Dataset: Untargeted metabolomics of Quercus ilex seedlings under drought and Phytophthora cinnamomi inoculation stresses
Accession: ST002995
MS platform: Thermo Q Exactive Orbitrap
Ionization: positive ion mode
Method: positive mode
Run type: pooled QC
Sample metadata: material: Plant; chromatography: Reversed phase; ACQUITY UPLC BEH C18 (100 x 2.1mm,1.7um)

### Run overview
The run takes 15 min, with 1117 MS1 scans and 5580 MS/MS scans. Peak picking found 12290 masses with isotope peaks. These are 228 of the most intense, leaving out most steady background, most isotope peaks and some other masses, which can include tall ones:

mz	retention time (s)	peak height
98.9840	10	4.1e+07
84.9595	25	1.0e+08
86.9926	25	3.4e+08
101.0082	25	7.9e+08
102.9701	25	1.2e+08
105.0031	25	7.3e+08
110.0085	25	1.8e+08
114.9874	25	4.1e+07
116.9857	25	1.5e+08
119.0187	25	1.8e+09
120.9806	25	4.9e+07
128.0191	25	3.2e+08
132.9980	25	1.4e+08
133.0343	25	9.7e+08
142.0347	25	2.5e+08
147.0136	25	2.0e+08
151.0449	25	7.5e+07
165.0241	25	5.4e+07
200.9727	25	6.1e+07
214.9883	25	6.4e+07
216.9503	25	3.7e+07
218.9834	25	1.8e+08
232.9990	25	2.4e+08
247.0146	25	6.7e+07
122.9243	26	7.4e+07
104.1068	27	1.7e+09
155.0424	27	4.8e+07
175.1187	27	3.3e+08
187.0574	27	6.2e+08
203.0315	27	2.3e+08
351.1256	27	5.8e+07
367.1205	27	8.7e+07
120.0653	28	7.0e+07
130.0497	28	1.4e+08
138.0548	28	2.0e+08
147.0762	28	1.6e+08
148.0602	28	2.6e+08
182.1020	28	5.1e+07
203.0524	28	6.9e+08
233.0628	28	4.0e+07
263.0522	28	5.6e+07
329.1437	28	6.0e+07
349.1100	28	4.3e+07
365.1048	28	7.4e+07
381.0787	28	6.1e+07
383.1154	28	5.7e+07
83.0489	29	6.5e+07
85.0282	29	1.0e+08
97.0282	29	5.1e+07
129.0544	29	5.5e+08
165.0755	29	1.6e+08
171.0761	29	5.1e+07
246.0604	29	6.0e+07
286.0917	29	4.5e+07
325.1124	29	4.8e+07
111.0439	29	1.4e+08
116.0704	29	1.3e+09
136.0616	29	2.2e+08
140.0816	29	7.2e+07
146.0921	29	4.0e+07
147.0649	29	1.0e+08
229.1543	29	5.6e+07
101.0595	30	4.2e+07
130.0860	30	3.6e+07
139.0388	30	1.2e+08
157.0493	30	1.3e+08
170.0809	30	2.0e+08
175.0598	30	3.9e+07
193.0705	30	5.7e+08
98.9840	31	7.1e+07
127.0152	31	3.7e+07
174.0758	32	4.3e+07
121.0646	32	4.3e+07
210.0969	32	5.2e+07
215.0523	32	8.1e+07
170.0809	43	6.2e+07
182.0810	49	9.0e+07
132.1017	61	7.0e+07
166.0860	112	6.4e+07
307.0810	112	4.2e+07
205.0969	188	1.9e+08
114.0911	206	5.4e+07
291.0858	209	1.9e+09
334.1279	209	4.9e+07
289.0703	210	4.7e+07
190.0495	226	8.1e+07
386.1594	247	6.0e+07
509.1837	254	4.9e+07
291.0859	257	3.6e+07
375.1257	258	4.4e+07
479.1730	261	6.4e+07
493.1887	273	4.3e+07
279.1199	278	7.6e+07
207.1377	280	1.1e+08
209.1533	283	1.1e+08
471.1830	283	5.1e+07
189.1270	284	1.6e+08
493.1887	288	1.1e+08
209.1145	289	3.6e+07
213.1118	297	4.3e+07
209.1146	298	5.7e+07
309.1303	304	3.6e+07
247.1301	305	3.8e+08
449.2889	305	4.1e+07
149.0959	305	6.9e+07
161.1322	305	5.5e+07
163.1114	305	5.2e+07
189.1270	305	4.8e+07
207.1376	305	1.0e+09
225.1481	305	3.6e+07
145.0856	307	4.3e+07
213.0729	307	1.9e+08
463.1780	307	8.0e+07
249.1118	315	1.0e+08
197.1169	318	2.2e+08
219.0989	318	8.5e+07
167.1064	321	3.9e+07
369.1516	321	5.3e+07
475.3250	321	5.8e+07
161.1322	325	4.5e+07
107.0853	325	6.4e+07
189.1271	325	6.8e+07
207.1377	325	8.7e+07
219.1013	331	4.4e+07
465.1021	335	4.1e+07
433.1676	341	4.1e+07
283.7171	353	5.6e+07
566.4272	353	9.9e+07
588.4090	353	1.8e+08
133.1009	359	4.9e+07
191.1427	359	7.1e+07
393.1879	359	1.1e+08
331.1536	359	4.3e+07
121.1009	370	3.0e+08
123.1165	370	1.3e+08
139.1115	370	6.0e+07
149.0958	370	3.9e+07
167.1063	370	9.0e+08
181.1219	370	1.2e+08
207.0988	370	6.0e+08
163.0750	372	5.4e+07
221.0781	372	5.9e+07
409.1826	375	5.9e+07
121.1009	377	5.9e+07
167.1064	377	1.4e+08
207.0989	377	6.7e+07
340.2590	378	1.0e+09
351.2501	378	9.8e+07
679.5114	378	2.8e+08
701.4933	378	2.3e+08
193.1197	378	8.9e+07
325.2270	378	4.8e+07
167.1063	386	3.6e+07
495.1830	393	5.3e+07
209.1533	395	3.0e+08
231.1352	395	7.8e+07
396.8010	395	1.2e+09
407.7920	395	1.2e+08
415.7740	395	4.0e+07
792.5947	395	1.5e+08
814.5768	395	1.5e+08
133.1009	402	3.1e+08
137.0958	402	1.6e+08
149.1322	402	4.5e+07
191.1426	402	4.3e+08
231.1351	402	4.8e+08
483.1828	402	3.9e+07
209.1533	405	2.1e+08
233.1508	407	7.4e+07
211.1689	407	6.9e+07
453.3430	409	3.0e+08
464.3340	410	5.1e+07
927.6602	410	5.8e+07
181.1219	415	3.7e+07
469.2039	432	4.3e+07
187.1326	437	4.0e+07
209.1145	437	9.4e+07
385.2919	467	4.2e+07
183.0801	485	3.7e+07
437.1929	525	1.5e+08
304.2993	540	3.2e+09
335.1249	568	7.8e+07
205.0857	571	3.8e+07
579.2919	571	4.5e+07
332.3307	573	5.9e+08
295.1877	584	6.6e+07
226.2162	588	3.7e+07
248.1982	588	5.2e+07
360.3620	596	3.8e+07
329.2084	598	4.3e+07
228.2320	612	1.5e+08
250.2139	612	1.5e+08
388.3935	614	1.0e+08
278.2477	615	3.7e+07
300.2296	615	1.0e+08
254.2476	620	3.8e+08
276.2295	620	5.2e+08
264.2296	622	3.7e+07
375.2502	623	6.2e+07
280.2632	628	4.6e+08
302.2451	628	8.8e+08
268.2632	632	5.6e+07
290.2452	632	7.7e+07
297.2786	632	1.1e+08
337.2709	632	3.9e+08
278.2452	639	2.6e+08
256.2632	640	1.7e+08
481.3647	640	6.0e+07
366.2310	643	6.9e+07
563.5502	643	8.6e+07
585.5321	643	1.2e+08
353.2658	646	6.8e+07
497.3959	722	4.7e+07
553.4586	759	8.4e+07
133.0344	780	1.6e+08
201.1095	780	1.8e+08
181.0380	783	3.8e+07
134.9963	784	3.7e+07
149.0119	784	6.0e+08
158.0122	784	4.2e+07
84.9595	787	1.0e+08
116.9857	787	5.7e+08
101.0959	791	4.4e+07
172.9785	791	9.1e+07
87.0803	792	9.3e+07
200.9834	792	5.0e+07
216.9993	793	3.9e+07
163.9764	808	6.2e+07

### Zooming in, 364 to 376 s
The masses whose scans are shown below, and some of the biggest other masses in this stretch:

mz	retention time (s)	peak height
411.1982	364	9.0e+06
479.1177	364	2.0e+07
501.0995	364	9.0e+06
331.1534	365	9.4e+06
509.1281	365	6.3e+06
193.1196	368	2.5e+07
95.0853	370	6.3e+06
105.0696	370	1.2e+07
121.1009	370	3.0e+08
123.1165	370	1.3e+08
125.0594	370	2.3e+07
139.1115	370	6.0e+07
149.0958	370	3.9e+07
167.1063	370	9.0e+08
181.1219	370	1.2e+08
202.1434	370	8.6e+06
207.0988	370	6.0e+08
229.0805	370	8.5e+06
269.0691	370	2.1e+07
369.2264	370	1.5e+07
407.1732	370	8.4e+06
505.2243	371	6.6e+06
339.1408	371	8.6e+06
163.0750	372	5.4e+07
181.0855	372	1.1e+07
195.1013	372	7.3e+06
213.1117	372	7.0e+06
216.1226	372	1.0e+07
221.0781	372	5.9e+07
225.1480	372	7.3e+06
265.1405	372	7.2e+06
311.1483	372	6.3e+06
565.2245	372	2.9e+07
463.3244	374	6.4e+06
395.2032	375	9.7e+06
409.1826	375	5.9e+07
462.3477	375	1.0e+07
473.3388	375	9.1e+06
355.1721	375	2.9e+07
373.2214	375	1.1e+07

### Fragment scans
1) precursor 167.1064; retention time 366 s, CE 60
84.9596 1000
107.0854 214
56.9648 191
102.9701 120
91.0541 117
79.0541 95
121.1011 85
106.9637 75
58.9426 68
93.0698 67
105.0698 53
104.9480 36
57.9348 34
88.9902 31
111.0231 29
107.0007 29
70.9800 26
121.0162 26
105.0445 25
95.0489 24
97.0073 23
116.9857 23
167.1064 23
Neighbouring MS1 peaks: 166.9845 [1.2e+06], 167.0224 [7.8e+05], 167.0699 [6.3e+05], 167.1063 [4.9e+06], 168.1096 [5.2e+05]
C10H15O2+; most likely C10H14O2 as [M+H]+. No structure assigned. Some main peaks are unassigned, so the spectrum may be mixed.

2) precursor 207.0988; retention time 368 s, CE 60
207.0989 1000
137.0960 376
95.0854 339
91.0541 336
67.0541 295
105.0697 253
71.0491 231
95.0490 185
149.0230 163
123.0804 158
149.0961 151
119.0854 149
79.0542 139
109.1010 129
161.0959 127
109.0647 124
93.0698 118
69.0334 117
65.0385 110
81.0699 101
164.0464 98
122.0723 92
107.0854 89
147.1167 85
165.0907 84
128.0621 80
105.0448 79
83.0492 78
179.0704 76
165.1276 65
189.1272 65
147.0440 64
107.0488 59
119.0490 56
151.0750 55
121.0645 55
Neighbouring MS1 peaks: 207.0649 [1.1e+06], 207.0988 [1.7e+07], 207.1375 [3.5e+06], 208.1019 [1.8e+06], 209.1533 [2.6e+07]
The ion is C10H16NaO3+. This ion alone may not settle the call. Confidence 0.98.
Peaks: m/z 65.0385 C5H5+; m/z 67.0541 C5H7+; m/z 69.0334 C4H5O+; m/z 71.0491 C4H7O+; m/z 79.0542 C6H7+; m/z 81.0699 C6H9+; m/z 83.0492 C5H7O+; m/z 91.0541 C7H7+; m/z 93.0698 C7H9+; m/z 95.0490 C6H7O+; m/z 95.0854 C7H11+; m/z 105.0697 C8H9+; m/z 107.0488 C7H7O+; m/z 107.0854 C8H11+; m/z 109.0647 C7H9O+ loss of C3H7NaO2; m/z 109.1010 C8H13+ loss of C2H3NaO3; m/z 119.0490 C8H7O+; m/z 119.0854 C9H11+; m/z 121.0645 C8H9O+; m/z 122.0723 C8H10O+•; m/z 123.0804 C8H11O+ loss of C2H5NaO2; m/z 137.0960 C9H13O+ loss of CH3NaO2; m/z 149.0961 C10H13O+; m/z 151.0750 C9H11O2+; m/z 165.0907 C10H13O2+; m/z 207.0989 C10H16NaO3+ (precursor)

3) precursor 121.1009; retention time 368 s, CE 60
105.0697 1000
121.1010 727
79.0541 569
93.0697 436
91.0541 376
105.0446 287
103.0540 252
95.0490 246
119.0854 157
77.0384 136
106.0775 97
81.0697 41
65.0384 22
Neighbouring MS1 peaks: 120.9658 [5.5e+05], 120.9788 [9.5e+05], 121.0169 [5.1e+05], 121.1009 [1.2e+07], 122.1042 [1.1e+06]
The ion is C9H13+. Confidence 1.00.
Peaks: m/z 77.0384 C6H5+ loss of C3H8; m/z 79.0541 C6H7+ loss of C3H6; m/z 81.0697 C6H9+ loss of C3H4; m/z 91.0541 C7H7+ loss of C2H6; m/z 93.0697 C7H9+ loss of C2H4; m/z 105.0697 C8H9+ loss of CH4; m/z 121.1010 C9H13+ (precursor)

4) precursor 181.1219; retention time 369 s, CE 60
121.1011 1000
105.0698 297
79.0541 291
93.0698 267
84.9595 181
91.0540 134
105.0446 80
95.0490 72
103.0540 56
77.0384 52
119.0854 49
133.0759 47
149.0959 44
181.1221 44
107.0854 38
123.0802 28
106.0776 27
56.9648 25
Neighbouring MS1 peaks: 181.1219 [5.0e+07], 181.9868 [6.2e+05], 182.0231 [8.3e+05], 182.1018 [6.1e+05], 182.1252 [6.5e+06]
The ion is C11H17O2+. Confidence 1.00.
Peaks: m/z 77.0384 C6H5+; m/z 79.0541 C6H7+; m/z 91.0540 C7H7+ loss of C4H10O2; m/z 93.0698 C7H9+ loss of C4H8O2; m/z 95.0490 C6H7O+ loss of C5H10O; m/z 103.0540 C8H7+; m/z 105.0698 C8H9+ loss of C3H8O2; m/z 119.0854 C9H11+ loss of C2H6O2; m/z 121.1011 C9H13+ loss of C2H4O2; m/z 149.0959 C10H13O+ loss of CH4O; m/z 181.1221 C11H17O2+ (precursor)

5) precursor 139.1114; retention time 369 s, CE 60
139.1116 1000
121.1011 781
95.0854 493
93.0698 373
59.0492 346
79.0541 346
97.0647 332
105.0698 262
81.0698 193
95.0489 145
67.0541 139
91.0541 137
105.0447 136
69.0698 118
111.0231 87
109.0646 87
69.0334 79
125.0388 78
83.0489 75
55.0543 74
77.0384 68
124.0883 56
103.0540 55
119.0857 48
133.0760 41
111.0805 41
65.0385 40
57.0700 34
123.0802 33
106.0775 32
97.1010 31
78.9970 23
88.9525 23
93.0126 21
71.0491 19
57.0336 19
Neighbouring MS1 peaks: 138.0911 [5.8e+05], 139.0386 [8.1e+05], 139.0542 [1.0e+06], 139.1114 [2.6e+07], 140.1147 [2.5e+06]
The ion is C9H15O+. Confidence 1.00.
Peaks: m/z 55.0543 C4H7+ loss of C5H8O; m/z 57.0700 C4H9+ loss of C5H6O; m/z 59.0492 C3H7O+ loss of C6H8; m/z 65.0385 C5H5+ loss of C4H10O; m/z 67.0541 C5H7+ loss of C4H8O; m/z 69.0334 C4H5O+ loss of C5H10; m/z 69.0698 C5H9+ loss of C4H6O; m/z 77.0384 C6H5+; m/z 79.0541 C6H7+ loss of C3H8O; m/z 81.0698 C6H9+ loss of C3H6O; m/z 83.0489 C5H7O+ loss of C4H8; m/z 91.0541 C7H7+; m/z 93.0698 C7H9+ loss of C2H6O; m/z 95.0489 C6H7O+ loss of C3H8; m/z 95.0854 C7H11+ loss of C2H4O; m/z 97.0647 C6H9O+ loss of C3H6; m/z 105.0698 C8H9+; m/z 109.0646 C7H9O+ loss of C2H6; m/z 111.0805 C7H11O+ loss of C2H4; m/z 121.1011 C9H13+ loss of H2O; m/z 123.0802 C8H11O+ loss of CH4; m/z 139.1116 C9H15O+ (precursor)

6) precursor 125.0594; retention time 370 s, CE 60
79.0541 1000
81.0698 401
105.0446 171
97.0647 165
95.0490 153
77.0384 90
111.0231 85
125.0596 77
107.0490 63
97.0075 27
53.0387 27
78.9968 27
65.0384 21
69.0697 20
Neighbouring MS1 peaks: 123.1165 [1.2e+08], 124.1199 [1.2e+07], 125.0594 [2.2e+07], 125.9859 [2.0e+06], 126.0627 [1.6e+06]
The ion is C7H9O2+. Confidence 0.99.
Peaks: m/z 77.0384 C6H5+ loss of CH4O2; m/z 79.0541 C6H7+ loss of CH2O2; m/z 81.0698 C6H9+ loss of CO2; m/z 95.0490 C6H7O+ loss of CH2O; m/z 97.0647 C6H9O+ loss of CO; m/z 107.0490 C7H7O+ loss of H2O; m/z 125.0596 C7H9O2+ (precursor)

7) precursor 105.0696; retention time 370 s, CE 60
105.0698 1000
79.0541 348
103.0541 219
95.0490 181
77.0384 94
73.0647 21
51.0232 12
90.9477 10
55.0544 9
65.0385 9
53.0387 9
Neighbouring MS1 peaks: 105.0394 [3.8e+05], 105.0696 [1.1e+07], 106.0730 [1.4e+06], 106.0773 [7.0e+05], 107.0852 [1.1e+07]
Comes out with scan 2, which has this ion among its fragments, so it may be a piece formed before the scan. From this scan alone: The ion is C8H9+. Confidence 1.00.
Peaks: m/z 77.0384 C6H5+ loss of C2H4; m/z 79.0541 C6H7+ loss of C2H2; m/z 105.0698 C8H9+ (precursor)

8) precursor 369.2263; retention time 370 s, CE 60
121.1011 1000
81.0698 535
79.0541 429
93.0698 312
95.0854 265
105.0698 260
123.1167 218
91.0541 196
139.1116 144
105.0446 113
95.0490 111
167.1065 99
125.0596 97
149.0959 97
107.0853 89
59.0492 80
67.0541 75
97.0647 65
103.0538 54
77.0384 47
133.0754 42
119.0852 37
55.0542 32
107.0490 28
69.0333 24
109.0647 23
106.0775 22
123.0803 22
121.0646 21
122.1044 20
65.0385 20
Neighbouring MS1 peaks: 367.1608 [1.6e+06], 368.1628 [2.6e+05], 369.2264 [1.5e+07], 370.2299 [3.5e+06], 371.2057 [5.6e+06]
Elutes with scan 2, and together they fit one molecule, C10H16O3, as [M+Na]+ there and [2M+H]+ here. The ion is then C20H33O6+.
Peaks: m/z 59.0492 C3H7O+; m/z 67.0541 C5H7+; m/z 77.0384 C6H5+; m/z 79.0541 C6H7+; m/z 81.0698 C6H9+; m/z 91.0541 C7H7+; m/z 93.0698 C7H9+; m/z 95.0490 C6H7O+; m/z 95.0854 C7H11+; m/z 97.0647 C6H9O+; m/z 103.0538 C8H7+; m/z 105.0698 C8H9+; m/z 107.0853 C8H11+; m/z 121.1011 C9H13+; m/z 123.1167 C9H15+; m/z 125.0596 C7H9O2+; m/z 139.1116 C9H15O+; m/z 149.0959 C10H13O+; m/z 167.1065 C10H15O2+

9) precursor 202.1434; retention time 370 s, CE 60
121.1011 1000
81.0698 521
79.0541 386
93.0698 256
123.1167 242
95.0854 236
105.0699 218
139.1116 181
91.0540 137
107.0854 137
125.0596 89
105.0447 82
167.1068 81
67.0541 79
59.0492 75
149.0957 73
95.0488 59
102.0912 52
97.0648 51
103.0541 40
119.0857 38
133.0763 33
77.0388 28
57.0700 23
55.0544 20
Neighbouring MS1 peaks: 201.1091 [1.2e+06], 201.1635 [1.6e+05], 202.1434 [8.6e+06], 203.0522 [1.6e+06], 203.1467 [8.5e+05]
Appears at about the same time as scan 2, and the two masses fit one molecule, C10H16O3, as [M+Na]+ there and [M+NH4]+ here. The ion is then C10H20NO3+.
Peaks: m/z 59.0492 C3H7O+; m/z 67.0541 C5H7+; m/z 79.0541 C6H7+; m/z 81.0698 C6H9+; m/z 91.0540 C7H7+; m/z 93.0698 C7H9+; m/z 95.0488 C6H7O+; m/z 95.0854 C7H11+; m/z 97.0648 C6H9O+; m/z 103.0541 C8H7+; m/z 105.0699 C8H9+; m/z 107.0854 C8H11+; m/z 121.1011 C9H13+; m/z 123.1167 C9H15+ loss of CH5NO3; m/z 125.0596 C7H9O2+; m/z 139.1116 C9H15O+ loss of CH5NO2; m/z 149.0957 C10H13O+ loss of 2 H2O + NH3; m/z 167.1068 C10H15O2+ loss of H2O + NH3

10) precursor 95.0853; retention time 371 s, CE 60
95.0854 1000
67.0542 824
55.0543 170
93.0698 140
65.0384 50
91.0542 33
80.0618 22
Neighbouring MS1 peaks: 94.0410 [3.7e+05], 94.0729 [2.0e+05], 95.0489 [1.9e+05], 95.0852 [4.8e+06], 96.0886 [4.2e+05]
Comes out with scan 2, which has this ion among its fragments, so it may be a piece formed before the scan. Without that clue: The ion is C7H11+. Confidence 1.00.
Peaks: m/z 55.0543 C4H7+ loss of C3H4; m/z 65.0384 C5H5+ loss of C2H6; m/z 67.0542 C5H7+ loss of C2H4; m/z 95.0854 C7H11+ (precursor)

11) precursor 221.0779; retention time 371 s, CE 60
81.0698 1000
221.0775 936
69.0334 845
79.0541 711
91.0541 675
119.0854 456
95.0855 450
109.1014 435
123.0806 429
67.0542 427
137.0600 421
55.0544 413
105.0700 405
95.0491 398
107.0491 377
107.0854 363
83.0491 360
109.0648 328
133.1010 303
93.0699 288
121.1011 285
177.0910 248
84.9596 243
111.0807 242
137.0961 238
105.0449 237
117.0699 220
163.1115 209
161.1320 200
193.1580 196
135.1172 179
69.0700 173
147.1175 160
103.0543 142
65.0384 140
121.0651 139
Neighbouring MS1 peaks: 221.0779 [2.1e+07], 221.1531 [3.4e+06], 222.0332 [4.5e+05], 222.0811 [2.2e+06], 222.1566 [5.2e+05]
C10H14NaO4+; most likely C10H14O4 as [M+Na]+. No structure assigned. This ion alone may not settle the call. Confidence 0.92.
Peaks: m/z 55.0544 C4H7+; m/z 65.0384 C5H5+; m/z 67.0542 C5H7+; m/z 69.0334 C4H5O+; m/z 69.0700 C5H9+; m/z 79.0541 C6H7+; m/z 81.0698 C6H9+; m/z 83.0491 C5H7O+; m/z 91.0541 C7H7+; m/z 93.0699 C7H9+; m/z 95.0491 C6H7O+; m/z 95.0855 C7H11+; m/z 103.0543 C8H7+; m/z 105.0700 C8H9+; m/z 107.0491 C7H7O+; m/z 107.0854 C8H11+; m/z 109.0648 C7H9O+; m/z 109.1014 C8H13+; m/z 111.0807 C7H11O+; m/z 117.0699 C9H9+; m/z 119.0854 C9H11+; m/z 121.0651 C8H9O+; m/z 123.0806 C8H11O+ loss of C2H3NaO3; m/z 137.0600 C8H9O2+ loss of C2H5NaO2; m/z 137.0961 C9H13O+ loss of CHNaO3; m/z 221.0775 C10H14NaO4+ (precursor)

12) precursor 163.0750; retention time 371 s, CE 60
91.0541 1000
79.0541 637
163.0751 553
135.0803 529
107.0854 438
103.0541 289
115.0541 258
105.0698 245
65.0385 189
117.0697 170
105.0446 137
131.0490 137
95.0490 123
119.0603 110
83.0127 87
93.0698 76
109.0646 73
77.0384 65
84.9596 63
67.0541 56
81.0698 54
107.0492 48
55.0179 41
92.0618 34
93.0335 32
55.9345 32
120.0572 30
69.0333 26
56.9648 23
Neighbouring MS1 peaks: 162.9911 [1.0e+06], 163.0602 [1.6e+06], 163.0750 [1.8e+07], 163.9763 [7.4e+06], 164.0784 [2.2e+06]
The ion is C10H11O2+. Confidence 1.00.
Peaks: m/z 55.0179 C3H3O+; m/z 65.0385 C5H5+ loss of C5H6O2; m/z 67.0541 C5H7+ loss of C5H4O2; m/z 77.0384 C6H5+ loss of C4H6O2; m/z 79.0541 C6H7+ loss of C4H4O2; m/z 81.0698 C6H9+ loss of C4H2O2; m/z 83.0127 C4H3O2+ loss of C6H8; m/z 91.0541 C7H7+ loss of C3H4O2; m/z 93.0698 C7H9+ loss of C3H2O2; m/z 95.0490 C6H7O+ loss of C4H4O; m/z 103.0541 C8H7+ loss of C2H4O2; m/z 105.0698 C8H9+ loss of C2H2O2; m/z 107.0492 C7H7O+ loss of C3H4O; m/z 107.0854 C8H11+ loss of C2O2; m/z 109.0646 C7H9O+ loss of C3H2O; m/z 115.0541 C9H7+ loss of CH4O2; m/z 117.0697 C9H9+ loss of CH2O2; m/z 131.0490 C9H7O+ loss of CH4O; m/z 135.0803 C9H11O+ loss of CO; m/z 163.0751 C10H11O2+ (precursor)

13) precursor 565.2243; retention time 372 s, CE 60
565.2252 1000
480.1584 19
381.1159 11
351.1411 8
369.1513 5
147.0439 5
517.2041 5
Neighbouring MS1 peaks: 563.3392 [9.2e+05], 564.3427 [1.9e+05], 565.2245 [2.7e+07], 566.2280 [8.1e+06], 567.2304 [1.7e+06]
C26H38NaO12+; most likely C26H38O12 as [M+Na]+. No structure assigned. Confidence 0.99.
Structure candidates for C26H38O12 [M+Na]+, most likely first: C=CC(C)(O)CCC=C(C)C(=O)OCC1OC(OCC(O)C(O)c2ccc(O)c(OC)c2)C(O)C(O)C1O 16%; other 84%
Peaks: m/z 147.0439 C9H7O2+; m/z 351.1411 C16H24NaO7+; m/z 369.1513 C16H26NaO8+; m/z 381.1159 C16H22NaO9+; m/z 480.1584 C21H29NaO11+•; m/z 517.2041 C25H34NaO10+ loss of CH4O2; m/z 565.2252 C26H38NaO12+ (precursor)

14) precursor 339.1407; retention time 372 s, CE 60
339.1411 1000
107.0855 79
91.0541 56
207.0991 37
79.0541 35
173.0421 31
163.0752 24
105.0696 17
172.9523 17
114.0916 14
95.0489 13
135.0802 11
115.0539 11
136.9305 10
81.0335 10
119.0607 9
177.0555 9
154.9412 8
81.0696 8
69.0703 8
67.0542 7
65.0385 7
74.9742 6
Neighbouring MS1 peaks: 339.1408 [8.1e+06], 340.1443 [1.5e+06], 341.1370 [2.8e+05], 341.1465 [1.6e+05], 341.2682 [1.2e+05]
C15H24NaO7+; most likely C15H24O7 as [M+Na]+. No structure assigned. Confidence 0.96.
Peaks: m/z 65.0385 C5H5+; m/z 67.0542 C5H7+; m/z 69.0703 C5H9+; m/z 79.0541 C6H7+; m/z 81.0335 C5H5O+; m/z 81.0696 C6H9+; m/z 91.0541 C7H7+; m/z 95.0489 C6H7O+; m/z 105.0696 C8H9+; m/z 107.0855 C8H11+; m/z 115.0539 C9H7+; m/z 135.0802 C9H11O+; m/z 163.0752 C10H11O2+; m/z 173.0421 C5H10NaO5+; m/z 207.0991 C10H16NaO3+; m/z 339.1411 C15H24NaO7+ (precursor)

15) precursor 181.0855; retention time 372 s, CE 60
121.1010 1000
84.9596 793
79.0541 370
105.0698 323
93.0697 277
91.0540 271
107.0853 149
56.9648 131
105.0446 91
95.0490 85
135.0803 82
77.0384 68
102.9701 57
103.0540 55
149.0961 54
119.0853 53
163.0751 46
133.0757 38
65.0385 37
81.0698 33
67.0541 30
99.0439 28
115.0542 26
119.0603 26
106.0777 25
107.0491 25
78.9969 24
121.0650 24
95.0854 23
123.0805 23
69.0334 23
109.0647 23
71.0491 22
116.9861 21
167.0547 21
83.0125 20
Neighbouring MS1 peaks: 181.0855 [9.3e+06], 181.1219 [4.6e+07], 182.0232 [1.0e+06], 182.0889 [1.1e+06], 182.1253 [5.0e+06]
Appears at about the same time as scan 11, and together they fit one molecule, C10H14O4, as [M+Na]+ there and [M+H-H2O]+ here. The ion is then C10H13O3+.
Peaks: m/z 77.0384 C6H5+; m/z 79.0541 C6H7+; m/z 91.0540 C7H7+ loss of C3H6O3; m/z 93.0697 C7H9+ loss of C3H4O3; m/z 95.0490 C6H7O+ loss of C4H6O2; m/z 103.0540 C8H7+ loss of C2H6O3; m/z 105.0698 C8H9+ loss of C2H4O3; m/z 107.0853 C8H11+ loss of C2H2O3; m/z 119.0853 C9H11+ loss of CH2O3; m/z 135.0803 C9H11O+ loss of CH2O2; m/z 163.0751 C10H11O2+ loss of H2O

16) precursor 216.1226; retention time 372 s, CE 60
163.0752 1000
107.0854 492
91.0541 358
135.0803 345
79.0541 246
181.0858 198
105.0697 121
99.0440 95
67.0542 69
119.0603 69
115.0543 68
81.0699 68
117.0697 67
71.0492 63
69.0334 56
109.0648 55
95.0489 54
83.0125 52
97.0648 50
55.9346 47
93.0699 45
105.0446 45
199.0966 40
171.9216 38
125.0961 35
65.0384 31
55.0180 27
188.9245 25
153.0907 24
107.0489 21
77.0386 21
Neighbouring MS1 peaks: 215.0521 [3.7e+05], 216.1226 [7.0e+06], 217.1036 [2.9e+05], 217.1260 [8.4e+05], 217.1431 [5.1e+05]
Appears at about the same time as scan 11, and the two masses fit one molecule, C10H14O4, as [M+Na]+ there and [M+NH4]+ here. So this ion is probably C10H18NO4+.
Peaks: m/z 67.0542 C5H7+; m/z 69.0334 C4H5O+; m/z 71.0492 C4H7O+; m/z 79.0541 C6H7+; m/z 81.0699 C6H9+; m/z 83.0125 C4H3O2+; m/z 91.0541 C7H7+; m/z 93.0699 C7H9+; m/z 95.0489 C6H7O+; m/z 97.0648 C6H9O+; m/z 99.0440 C5H7O2+; m/z 105.0697 C8H9+; m/z 107.0854 C8H11+; m/z 109.0648 C7H9O+; m/z 115.0543 C9H7+; m/z 117.0697 C9H9+; m/z 135.0803 C9H11O+; m/z 163.0752 C10H11O2+ loss of 2 H2O + NH3; m/z 181.0858 C10H13O3+ loss of H2O + NH3; m/z 199.0966 C10H15O4+ loss of NH3

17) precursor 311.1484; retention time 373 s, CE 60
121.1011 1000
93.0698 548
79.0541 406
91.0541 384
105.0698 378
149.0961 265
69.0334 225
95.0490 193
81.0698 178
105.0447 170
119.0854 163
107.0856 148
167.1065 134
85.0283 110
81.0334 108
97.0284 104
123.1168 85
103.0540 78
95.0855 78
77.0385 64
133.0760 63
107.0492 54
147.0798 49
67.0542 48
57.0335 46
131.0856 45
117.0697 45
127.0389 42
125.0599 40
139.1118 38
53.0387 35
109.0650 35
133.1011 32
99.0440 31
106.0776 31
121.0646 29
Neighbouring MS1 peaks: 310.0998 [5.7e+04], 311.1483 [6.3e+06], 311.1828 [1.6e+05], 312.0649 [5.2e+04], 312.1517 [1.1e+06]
The ion is C16H23O6+. Confidence 0.99.
Peaks: m/z 57.0335 C3H5O+; m/z 67.0542 C5H7+; m/z 69.0334 C4H5O+; m/z 77.0385 C6H5+; m/z 79.0541 C6H7+; m/z 81.0334 C5H5O+; m/z 81.0698 C6H9+; m/z 85.0283 C4H5O2+; m/z 91.0541 C7H7+; m/z 93.0698 C7H9+; m/z 95.0490 C6H7O+; m/z 95.0855 C7H11+; m/z 97.0284 C5H5O2+; m/z 103.0540 C8H7+; m/z 105.0698 C8H9+; m/z 107.0856 C8H11+; m/z 117.0697 C9H9+; m/z 119.0854 C9H11+; m/z 121.1011 C9H13+; m/z 123.1168 C9H15+; m/z 127.0389 C6H7O3+; m/z 131.0856 C10H11+; m/z 147.0798 C10H11O+; m/z 149.0961 C10H13O+; m/z 167.1065 C10H15O2+

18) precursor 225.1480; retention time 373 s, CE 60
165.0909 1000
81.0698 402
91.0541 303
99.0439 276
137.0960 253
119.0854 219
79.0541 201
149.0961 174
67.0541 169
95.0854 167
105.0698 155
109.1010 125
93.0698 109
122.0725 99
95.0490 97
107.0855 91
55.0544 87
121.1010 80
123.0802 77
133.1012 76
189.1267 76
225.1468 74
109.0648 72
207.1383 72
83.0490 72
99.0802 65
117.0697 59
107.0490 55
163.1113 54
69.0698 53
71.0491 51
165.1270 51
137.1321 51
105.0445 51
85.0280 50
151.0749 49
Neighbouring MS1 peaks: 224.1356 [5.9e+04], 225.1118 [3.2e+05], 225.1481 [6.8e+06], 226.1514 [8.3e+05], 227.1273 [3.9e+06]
The ion is C13H21O3+. Confidence 1.00.
Peaks: m/z 55.0544 C4H7+; m/z 67.0541 C5H7+; m/z 69.0698 C5H9+; m/z 71.0491 C4H7O+; m/z 79.0541 C6H7+; m/z 81.0698 C6H9+; m/z 83.0490 C5H7O+; m/z 85.0280 C4H5O2+; m/z 91.0541 C7H7+; m/z 93.0698 C7H9+; m/z 95.0490 C6H7O+; m/z 95.0854 C7H11+; m/z 99.0439 C5H7O2+; m/z 99.0802 C6H11O+; m/z 105.0698 C8H9+; m/z 107.0490 C7H7O+; m/z 107.0855 C8H11+; m/z 109.0648 C7H9O+; m/z 109.1010 C8H13+; m/z 117.0697 C9H9+; m/z 119.0854 C9H11+; m/z 121.1010 C9H13+; m/z 123.0802 C8H11O+; m/z 133.1012 C10H13+ loss of C3H8O3; m/z 137.0960 C9H13O+ loss of C4H8O2; m/z 137.1321 C10H17+ loss of C3H4O3; m/z 149.0961 C10H13O+ loss of C3H8O2; m/z 151.0749 C9H11O2+ loss of C4H10O; m/z 163.1113 C11H15O+ loss of C2H6O2; m/z 165.0909 C10H13O2+ loss of C3H8O; m/z 165.1270 C11H17O+ loss of C2H4O2; m/z 189.1267 C13H17O+ loss of 2 H2O; m/z 207.1383 C13H19O2+ loss of H2O; m/z 225.1468 C13H21O3+ (precursor)

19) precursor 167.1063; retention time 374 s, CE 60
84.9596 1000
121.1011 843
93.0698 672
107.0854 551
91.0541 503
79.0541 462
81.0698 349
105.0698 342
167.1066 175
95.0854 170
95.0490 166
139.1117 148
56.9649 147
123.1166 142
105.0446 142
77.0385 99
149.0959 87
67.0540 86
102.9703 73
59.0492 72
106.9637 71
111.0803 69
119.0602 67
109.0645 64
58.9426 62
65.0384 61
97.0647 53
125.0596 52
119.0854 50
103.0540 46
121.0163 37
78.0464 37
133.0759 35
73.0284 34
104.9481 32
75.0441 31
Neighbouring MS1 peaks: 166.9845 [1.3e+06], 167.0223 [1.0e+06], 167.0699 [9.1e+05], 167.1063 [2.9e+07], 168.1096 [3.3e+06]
Appears at about the same time as scan 2, and the two masses fit one molecule, C10H16O3, as [M+Na]+ there and [M+H-H2O]+ here. That would make the ion C10H15O2+.
Peaks: m/z 59.0492 C3H7O+; m/z 65.0384 C5H5+; m/z 67.0540 C5H7+; m/z 77.0385 C6H5+ loss of C4H10O2; m/z 79.0541 C6H7+ loss of C4H8O2; m/z 81.0698 C6H9+ loss of C4H6O2; m/z 91.0541 C7H7+ loss of C3H8O2; m/z 93.0698 C7H9+ loss of C3H6O2; m/z 95.0490 C6H7O+ loss of C4H8O; m/z 95.0854 C7H11+ loss of C3H4O2; m/z 97.0647 C6H9O+ loss of C4H6O; m/z 103.0540 C8H7+; m/z 105.0698 C8H9+ loss of C2H6O2; m/z 107.0854 C8H11+ loss of C2H4O2; m/z 109.0645 C7H9O+ loss of C3H6O; m/z 111.0803 C7H11O+ loss of C3H4O; m/z 119.0854 C9H11+ loss of CH4O2; m/z 121.1011 C9H13+ loss of CH2O2; m/z 123.1166 C9H15+ loss of CO2; m/z 125.0596 C7H9O2+ loss of C3H6; m/z 139.1117 C9H15O+ loss of CO; m/z 149.0959 C10H13O+ loss of H2O; m/z 167.1066 C10H15O2+ (precursor)

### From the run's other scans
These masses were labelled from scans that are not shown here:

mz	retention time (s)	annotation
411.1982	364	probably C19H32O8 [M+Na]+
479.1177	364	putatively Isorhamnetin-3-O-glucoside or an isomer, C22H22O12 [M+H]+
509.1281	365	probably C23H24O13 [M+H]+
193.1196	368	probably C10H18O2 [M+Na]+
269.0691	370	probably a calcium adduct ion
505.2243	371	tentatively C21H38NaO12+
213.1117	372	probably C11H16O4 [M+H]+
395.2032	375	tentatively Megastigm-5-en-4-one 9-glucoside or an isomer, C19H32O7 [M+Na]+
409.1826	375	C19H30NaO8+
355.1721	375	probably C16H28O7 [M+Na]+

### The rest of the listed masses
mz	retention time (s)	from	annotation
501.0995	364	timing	probably [M+Na]+ of the molecule that gives 479.1177 (putatively Isorhamnetin-3-O-glucoside or an isomer)
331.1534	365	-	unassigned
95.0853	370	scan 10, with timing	C7H11+, probably an in-source fragment of the molecule that gives 207.0988 (C10H16O3)
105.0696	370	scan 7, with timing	C8H9+, probably an in-source fragment of the molecule that gives 207.0988 (C10H16O3)
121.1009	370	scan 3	C9H13+
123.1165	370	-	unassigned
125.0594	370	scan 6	C7H9O2+
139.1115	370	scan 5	C9H15O+
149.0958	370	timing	probably [M+H-H2O]+ of the molecule that gives 167.1063 (C10H14O2)
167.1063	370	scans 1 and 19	probably C10H14O2 [M+H]+ (the spectrum may be mixed)
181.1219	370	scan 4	C11H17O2+
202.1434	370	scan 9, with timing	probably [M+NH4]+ of the molecule that gives 207.0988 (C10H16O3)
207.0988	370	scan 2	probably C10H16NaO3+, which with 202.1434, 229.0805, 369.2264, 95.0853 and 105.0696 fits [M+Na]+ of C10H16O3
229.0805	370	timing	probably [M+2Na-H]+ of the molecule that gives 207.0988 (C10H16O3)
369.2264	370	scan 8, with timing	probably [2M+H]+ of the molecule that gives 207.0988 (C10H16O3)
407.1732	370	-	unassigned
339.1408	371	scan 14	probably C15H24O7 [M+Na]+
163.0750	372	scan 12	C10H11O2+
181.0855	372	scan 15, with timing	probably [M+H-H2O]+ of the molecule that gives 221.0781 (C10H14O4)
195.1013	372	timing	probably [M+H-H2O]+ of the molecule that gives 213.1117 (C11H16O4)
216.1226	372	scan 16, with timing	probably [M+NH4]+ of the molecule that gives 221.0781 (C10H14O4)
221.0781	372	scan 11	probably C10H14O4 [M+Na]+
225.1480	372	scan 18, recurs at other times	C13H21O3+ (perhaps background, or a peak's tail)
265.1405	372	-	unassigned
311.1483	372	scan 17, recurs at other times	C16H23O6+ (perhaps background, or a peak's tail)
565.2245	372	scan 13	probably C26H38O12 [M+Na]+
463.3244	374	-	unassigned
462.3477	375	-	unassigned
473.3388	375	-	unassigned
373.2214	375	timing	probably [M+H]+ of the molecule that gives 395.2032 (tentatively Megastigm-5-en-4-one 9-glucoside or an isomer)

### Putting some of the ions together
- At 364 s, 2 masses probably come from one molecule, putatively Isorhamnetin-3-O-glucoside or an isomer (C22H22O12): 479.1177 [M+H]+ and 501.0995 [M+Na]+.
- At 370 s, 2 masses probably come from one molecule, C10H14O2: 167.1063 [M+H]+ and 149.0958 [M+H-H2O]+.
- At 370 s, 6 masses probably come from one molecule, C10H16O3: 207.0988 [M+Na]+, 202.1434 [M+NH4]+, 229.0805 [M+2Na-H]+, 369.2264 [2M+H]+, 95.0853 fragment and 105.0696 fragment.
- At 372 s, 3 masses probably come from one molecule, C10H14O4: 221.0781 [M+Na]+, 216.1226 [M+NH4]+ and 181.0855 [M+H-H2O]+.
- At 372 s, 2 masses probably come from one molecule, C11H16O4: 213.1117 [M+H]+ and 195.1013 [M+H-H2O]+.
- At 375 s, 2 masses probably come from one molecule, tentatively Megastigm-5-en-4-one 9-glucoside or an isomer (C19H32O7): 395.2032 [M+Na]+ and 373.2214 [M+H]+.